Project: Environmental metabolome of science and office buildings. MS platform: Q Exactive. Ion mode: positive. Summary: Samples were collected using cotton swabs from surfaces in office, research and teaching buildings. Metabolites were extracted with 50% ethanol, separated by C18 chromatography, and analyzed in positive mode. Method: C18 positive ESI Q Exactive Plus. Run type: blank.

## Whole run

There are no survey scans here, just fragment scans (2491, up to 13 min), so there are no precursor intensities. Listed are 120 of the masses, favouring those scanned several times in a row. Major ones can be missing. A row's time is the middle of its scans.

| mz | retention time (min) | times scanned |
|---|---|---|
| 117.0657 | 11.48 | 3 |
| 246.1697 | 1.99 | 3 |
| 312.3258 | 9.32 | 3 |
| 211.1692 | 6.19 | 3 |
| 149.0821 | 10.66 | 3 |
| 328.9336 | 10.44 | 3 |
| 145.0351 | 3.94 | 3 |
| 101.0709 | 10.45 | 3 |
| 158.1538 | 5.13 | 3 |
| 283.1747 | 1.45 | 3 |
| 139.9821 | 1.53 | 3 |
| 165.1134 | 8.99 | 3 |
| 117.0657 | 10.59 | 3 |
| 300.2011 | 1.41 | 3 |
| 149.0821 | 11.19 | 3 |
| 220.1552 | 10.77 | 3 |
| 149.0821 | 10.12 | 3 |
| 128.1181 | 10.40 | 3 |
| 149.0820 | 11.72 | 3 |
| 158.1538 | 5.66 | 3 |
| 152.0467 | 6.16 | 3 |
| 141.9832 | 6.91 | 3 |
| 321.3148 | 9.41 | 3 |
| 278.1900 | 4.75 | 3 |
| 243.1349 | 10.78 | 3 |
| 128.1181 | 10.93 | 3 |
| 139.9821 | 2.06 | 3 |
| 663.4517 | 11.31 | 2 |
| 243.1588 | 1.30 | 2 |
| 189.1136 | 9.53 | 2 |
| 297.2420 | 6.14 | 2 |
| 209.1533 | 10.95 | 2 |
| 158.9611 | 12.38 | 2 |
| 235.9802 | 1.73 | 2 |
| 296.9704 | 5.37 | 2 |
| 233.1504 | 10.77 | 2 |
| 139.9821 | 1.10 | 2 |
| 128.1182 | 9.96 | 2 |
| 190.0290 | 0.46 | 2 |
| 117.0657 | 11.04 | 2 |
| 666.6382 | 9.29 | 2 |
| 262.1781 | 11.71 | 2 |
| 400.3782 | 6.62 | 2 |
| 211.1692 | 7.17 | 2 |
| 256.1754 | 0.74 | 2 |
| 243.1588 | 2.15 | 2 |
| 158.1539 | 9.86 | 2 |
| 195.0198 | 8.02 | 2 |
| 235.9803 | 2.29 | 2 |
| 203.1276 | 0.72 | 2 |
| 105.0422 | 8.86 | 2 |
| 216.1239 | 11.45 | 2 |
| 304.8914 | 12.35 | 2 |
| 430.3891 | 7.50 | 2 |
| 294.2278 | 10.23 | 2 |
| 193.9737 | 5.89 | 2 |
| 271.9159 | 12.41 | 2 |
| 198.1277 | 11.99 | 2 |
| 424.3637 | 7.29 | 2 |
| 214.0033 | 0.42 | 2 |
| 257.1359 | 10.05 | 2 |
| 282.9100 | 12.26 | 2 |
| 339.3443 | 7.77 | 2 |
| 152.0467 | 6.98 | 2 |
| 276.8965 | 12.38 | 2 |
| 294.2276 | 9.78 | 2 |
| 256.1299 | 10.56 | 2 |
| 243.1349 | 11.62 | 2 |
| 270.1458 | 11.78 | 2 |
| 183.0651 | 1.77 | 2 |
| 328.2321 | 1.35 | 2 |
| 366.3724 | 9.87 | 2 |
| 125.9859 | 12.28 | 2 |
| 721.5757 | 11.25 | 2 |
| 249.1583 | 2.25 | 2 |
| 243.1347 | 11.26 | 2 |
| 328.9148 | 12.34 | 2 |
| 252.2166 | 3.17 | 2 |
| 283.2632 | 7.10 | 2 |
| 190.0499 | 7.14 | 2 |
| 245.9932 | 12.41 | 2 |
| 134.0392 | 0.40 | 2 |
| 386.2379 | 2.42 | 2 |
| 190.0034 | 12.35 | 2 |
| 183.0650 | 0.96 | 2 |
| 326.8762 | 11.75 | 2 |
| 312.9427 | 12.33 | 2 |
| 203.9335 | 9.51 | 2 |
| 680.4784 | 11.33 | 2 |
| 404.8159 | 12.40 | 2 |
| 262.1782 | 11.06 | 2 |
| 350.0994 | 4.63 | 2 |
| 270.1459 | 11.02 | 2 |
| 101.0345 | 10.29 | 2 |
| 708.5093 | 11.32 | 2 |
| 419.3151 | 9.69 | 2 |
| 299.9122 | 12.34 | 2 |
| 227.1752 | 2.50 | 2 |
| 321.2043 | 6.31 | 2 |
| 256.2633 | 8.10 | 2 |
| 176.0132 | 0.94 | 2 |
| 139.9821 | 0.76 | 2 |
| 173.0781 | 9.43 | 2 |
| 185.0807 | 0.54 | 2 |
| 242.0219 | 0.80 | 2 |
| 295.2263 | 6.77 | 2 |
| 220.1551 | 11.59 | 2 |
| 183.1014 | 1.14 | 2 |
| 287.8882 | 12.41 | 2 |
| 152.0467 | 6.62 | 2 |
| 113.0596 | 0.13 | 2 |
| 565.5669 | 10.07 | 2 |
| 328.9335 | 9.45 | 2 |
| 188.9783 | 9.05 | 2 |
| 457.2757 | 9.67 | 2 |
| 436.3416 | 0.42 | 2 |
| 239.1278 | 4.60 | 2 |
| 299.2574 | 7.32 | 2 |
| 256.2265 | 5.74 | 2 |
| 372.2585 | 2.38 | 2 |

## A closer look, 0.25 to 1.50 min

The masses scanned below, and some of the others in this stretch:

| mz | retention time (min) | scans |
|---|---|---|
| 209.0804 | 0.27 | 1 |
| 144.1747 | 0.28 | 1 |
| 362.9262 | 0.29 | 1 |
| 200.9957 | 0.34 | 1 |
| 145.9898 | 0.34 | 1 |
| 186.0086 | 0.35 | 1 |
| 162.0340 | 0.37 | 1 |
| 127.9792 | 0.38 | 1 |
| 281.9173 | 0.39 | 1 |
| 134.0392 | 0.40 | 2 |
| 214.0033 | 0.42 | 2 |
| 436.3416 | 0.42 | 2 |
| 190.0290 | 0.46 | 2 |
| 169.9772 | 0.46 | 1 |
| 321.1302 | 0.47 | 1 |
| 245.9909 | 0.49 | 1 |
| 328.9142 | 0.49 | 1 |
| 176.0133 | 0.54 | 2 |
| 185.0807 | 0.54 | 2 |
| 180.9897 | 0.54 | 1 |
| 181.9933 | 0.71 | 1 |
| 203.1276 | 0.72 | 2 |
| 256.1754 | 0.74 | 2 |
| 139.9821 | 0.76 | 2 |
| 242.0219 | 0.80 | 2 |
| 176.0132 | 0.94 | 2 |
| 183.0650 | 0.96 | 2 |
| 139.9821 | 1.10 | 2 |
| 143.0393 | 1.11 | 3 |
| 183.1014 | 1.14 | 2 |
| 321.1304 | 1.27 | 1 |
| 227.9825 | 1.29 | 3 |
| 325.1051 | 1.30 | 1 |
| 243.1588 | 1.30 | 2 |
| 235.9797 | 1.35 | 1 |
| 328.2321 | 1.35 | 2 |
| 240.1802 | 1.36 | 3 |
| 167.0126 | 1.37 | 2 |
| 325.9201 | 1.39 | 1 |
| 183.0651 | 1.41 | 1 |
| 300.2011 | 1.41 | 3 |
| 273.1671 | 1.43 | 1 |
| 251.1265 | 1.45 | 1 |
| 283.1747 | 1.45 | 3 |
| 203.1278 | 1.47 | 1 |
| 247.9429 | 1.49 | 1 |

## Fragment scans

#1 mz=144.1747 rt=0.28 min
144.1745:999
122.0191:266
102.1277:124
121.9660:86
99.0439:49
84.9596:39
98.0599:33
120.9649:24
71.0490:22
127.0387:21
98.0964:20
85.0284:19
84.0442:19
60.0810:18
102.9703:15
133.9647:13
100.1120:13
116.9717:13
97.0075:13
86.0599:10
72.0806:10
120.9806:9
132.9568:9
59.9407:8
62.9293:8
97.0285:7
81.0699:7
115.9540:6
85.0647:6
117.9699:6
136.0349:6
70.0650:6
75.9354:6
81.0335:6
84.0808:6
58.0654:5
Ion C9H22N+, likely [M+H]+ of C9H21N; structure open.

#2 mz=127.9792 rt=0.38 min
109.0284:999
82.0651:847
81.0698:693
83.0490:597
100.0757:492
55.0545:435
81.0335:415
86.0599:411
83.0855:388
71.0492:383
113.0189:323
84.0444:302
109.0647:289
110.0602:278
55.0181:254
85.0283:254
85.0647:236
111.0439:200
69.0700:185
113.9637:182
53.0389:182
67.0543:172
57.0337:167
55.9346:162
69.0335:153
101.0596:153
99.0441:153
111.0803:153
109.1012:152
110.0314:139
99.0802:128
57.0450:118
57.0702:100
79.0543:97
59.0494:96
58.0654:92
No confident formula. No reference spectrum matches.

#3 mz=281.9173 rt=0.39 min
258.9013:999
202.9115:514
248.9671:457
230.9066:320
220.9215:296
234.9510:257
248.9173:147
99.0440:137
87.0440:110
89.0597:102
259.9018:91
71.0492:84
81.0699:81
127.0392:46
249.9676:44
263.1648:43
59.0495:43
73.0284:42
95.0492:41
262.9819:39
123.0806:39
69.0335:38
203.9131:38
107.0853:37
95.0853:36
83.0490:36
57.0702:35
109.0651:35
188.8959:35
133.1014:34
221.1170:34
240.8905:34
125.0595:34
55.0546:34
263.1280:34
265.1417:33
By mass alone: 81.0699 C6H9+, 71.0492 C4H7O+. No confident formula. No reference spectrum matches.

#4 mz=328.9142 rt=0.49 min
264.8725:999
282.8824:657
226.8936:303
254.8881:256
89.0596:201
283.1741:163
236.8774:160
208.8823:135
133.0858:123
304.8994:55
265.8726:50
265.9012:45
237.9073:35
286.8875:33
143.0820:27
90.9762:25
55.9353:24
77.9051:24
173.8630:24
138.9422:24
Likely inorganic or metal-containing ion. (p = 0.80)

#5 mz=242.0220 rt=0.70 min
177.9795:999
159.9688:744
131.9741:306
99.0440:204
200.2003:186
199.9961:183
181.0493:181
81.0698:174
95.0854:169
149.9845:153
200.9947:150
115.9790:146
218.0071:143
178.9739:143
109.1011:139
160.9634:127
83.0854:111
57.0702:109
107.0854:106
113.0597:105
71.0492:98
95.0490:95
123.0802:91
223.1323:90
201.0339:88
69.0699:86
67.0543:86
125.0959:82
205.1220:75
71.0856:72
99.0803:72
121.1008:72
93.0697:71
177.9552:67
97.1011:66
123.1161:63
Likely iron adduct ion: FeC7H12N3O3+. (p = 0.79)

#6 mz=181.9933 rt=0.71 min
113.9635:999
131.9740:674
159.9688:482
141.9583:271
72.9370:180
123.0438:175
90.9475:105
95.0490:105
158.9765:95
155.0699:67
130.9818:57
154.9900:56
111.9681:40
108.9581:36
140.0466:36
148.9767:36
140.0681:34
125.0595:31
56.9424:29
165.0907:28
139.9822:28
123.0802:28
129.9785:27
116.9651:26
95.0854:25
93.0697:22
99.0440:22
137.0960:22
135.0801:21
Likely inorganic or metal-containing ion. (p = 0.80)

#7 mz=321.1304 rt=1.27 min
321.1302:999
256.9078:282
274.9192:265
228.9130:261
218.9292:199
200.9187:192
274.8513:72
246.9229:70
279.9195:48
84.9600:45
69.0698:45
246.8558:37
Ion formula probably C15H22NaO6+. A better scan would help confirm this.

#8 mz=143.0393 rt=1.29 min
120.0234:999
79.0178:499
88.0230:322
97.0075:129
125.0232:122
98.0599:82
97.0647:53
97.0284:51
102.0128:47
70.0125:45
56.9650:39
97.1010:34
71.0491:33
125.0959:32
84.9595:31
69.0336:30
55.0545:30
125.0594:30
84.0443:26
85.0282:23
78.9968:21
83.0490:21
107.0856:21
By mass alone: 98.0599 C5H8NO+, 97.0647 C6H9O+. No confident formula. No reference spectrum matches.

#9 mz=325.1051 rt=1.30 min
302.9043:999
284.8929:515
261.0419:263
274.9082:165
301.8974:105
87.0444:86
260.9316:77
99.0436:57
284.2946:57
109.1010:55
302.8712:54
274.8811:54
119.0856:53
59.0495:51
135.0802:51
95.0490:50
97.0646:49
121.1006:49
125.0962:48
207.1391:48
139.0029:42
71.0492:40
By mass alone: 135.0802 C9H11O+, 119.0856 C9H11+, 109.1010 C8H13+, 99.0436 C5H7O2+, 87.0444 C4H7O2+, 59.0495 C3H7O+. No confident formula. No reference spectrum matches.

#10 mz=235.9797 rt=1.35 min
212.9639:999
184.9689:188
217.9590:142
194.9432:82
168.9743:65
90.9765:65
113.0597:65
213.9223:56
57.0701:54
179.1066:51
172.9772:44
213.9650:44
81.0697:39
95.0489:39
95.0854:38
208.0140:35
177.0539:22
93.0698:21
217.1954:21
Likely inorganic or metal-containing ion. (p = 0.80)

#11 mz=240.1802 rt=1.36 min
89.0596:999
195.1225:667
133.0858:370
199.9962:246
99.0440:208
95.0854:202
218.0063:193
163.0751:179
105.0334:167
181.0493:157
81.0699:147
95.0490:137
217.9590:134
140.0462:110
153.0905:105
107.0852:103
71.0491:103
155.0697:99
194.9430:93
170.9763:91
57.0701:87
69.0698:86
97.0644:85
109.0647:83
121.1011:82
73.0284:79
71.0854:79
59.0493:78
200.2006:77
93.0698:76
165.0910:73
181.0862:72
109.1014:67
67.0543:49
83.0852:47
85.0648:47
Ion C10H26NO5+, likely [M+NH4]+ of C10H22O5; structure open. A better scan would help confirm this. (p = 0.81).
Peak assignments: 195.1225 C8H19O5+ loss of C2H7N; 121.1011 C9H13+; 109.1014 C8H13+; 109.0647 C7H9O+; 107.0852 C8H11+; 99.0440 C5H7O2+; 97.0644 C6H9O+; 95.0854 C7H11+; 95.0490 C6H7O+; 93.0698 C7H9+; 89.0596 C4H9O2+; 85.0648 C5H9O+; 83.0852 C6H11+; 81.0699 C6H9+; 73.0284 C3H5O2+; 71.0854 C5H11+; 71.0491 C4H7O+; 69.0698 C5H9+; 67.0543 C5H7+; 59.0493 C3H7O+; 57.0701 C4H9+

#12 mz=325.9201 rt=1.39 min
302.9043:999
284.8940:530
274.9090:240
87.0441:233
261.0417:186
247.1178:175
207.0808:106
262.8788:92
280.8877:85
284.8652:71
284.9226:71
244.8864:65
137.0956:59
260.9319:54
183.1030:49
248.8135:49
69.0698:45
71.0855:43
Likely inorganic or metal-containing ion. (p = 0.80)

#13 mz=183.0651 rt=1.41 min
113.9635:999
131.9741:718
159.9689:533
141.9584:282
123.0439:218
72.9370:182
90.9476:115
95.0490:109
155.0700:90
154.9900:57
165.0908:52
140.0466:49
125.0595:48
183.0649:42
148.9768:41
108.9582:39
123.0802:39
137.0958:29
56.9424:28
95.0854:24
Ion C9H11O4+, likely [M+H]+ of C9H10O4; structure open. Some main peaks are unassigned, so the spectrum may be mixed.

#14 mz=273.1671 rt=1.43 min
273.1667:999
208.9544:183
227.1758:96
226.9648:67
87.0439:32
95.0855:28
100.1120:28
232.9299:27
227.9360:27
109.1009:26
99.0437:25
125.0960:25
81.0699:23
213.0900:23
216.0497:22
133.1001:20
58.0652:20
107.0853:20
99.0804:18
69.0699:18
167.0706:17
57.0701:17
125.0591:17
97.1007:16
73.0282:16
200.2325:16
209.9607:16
Ion formula probably C12H26NaO5+. This ion alone may not settle the call.

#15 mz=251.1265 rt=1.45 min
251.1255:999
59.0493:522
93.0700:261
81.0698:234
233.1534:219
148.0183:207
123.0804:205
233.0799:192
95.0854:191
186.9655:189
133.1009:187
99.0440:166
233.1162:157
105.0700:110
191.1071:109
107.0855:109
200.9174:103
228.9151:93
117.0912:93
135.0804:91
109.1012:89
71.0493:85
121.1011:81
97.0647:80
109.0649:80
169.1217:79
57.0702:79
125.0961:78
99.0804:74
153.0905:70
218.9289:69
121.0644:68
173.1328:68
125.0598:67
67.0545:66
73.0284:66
Precursor loses H2O to 233.1162. By mass alone: 173.1328 C13H17+, 169.1217 C10H17O2+, 135.0804 C9H11O+, 133.1009 C10H13+, 125.0961 C8H13O+, 125.0598 C7H9O2+, 123.0804 C8H11O+, 121.1011 C9H13+, 121.0644 C8H9O+, 117.0912 C6H13O2+, 109.1012 C8H13+, 109.0649 C7H9O+, 107.0855 C8H11+, 105.0700 C8H9+, 99.0804 C6H11O+, 99.0440 C5H7O2+, 97.0647 C6H9O+, 95.0854 C7H11+, 93.0700 C7H9+, 81.0698 C6H9+, 73.0284 C3H5O2+, 71.0493 C4H7O+, 67.0545 C5H7+, 59.0493 C3H7O+, 57.0702 C4H9+. No confident formula. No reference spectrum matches.

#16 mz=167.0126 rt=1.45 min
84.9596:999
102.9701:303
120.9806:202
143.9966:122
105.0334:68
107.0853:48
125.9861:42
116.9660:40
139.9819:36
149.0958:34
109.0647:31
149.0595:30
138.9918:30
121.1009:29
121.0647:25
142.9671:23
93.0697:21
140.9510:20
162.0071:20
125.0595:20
Likely inorganic or metal-containing ion. A better scan would help confirm this. (p = 0.78)

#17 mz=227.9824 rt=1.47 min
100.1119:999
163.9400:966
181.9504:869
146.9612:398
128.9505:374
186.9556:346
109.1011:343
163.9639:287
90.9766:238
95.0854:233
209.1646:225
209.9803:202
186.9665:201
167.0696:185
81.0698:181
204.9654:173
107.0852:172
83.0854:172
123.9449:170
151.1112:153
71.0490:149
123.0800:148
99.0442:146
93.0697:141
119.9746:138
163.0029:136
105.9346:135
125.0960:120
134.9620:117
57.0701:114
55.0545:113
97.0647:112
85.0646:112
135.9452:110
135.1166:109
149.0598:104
Likely iron adduct ion: FeC6H8N2O4+. (p = 0.87)

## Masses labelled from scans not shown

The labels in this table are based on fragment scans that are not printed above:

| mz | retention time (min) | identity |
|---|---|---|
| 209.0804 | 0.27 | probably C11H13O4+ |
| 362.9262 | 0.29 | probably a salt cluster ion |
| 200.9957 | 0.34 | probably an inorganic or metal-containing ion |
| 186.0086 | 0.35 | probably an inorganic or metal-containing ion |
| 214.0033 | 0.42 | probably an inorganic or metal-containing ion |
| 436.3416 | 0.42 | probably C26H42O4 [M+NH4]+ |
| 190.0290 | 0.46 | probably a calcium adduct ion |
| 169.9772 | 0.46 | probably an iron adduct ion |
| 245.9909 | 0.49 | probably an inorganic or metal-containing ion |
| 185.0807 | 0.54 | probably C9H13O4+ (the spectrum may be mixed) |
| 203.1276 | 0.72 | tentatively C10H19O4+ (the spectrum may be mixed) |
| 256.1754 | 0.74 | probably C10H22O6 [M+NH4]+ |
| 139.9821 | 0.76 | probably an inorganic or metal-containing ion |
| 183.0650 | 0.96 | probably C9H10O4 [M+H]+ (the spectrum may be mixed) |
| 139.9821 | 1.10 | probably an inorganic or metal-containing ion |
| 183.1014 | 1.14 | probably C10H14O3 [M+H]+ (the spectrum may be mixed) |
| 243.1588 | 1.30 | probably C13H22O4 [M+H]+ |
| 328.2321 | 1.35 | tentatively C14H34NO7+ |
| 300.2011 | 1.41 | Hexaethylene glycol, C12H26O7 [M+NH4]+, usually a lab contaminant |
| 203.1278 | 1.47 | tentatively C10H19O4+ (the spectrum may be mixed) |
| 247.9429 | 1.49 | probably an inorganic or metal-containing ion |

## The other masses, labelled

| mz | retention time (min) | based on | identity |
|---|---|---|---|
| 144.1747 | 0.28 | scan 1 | probably C9H21N [M+H]+ |
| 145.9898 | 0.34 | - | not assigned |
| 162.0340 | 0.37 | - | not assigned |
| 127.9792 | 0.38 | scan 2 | not assigned |
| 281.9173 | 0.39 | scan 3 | not assigned |
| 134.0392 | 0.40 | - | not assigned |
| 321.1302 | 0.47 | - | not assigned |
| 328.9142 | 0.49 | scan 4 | probably an inorganic or metal-containing ion |
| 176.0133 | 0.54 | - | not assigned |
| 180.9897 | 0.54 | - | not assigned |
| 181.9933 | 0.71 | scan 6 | probably an inorganic or metal-containing ion |
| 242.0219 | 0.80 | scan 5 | probably an iron adduct ion |
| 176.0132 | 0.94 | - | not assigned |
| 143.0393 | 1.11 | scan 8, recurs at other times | not assigned (perhaps background, or a peak's tail) |
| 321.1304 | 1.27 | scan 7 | tentatively C15H22NaO6+ |
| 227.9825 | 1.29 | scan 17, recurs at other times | probably an iron adduct ion (perhaps background, or a peak's tail) |
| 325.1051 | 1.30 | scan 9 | not assigned |
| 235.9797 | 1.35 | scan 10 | probably an inorganic or metal-containing ion |
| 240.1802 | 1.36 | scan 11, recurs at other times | probably C10H22O5 [M+NH4]+ (perhaps background, or a peak's tail) |
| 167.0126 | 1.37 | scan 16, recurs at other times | probably an inorganic or metal-containing ion (perhaps background, or a peak's tail) |
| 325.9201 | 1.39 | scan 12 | probably an inorganic or metal-containing ion |
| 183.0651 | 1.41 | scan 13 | probably C9H10O4 [M+H]+ (the spectrum may be mixed) |
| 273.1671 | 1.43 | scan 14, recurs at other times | tentatively C12H26NaO5+ (perhaps background, or a peak's tail) |
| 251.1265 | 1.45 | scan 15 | not assigned |
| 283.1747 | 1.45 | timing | probably [M+H]+ of the molecule that gives 300.2011 (Hexaethylene glycol), usually a lab contaminant |

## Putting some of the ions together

- At 1.41 min, 2 masses probably come from one molecule, Hexaethylene glycol (C12H26O7), usually a lab contaminant: 300.2011 [M+NH4]+ and 283.1747 [M+H]+.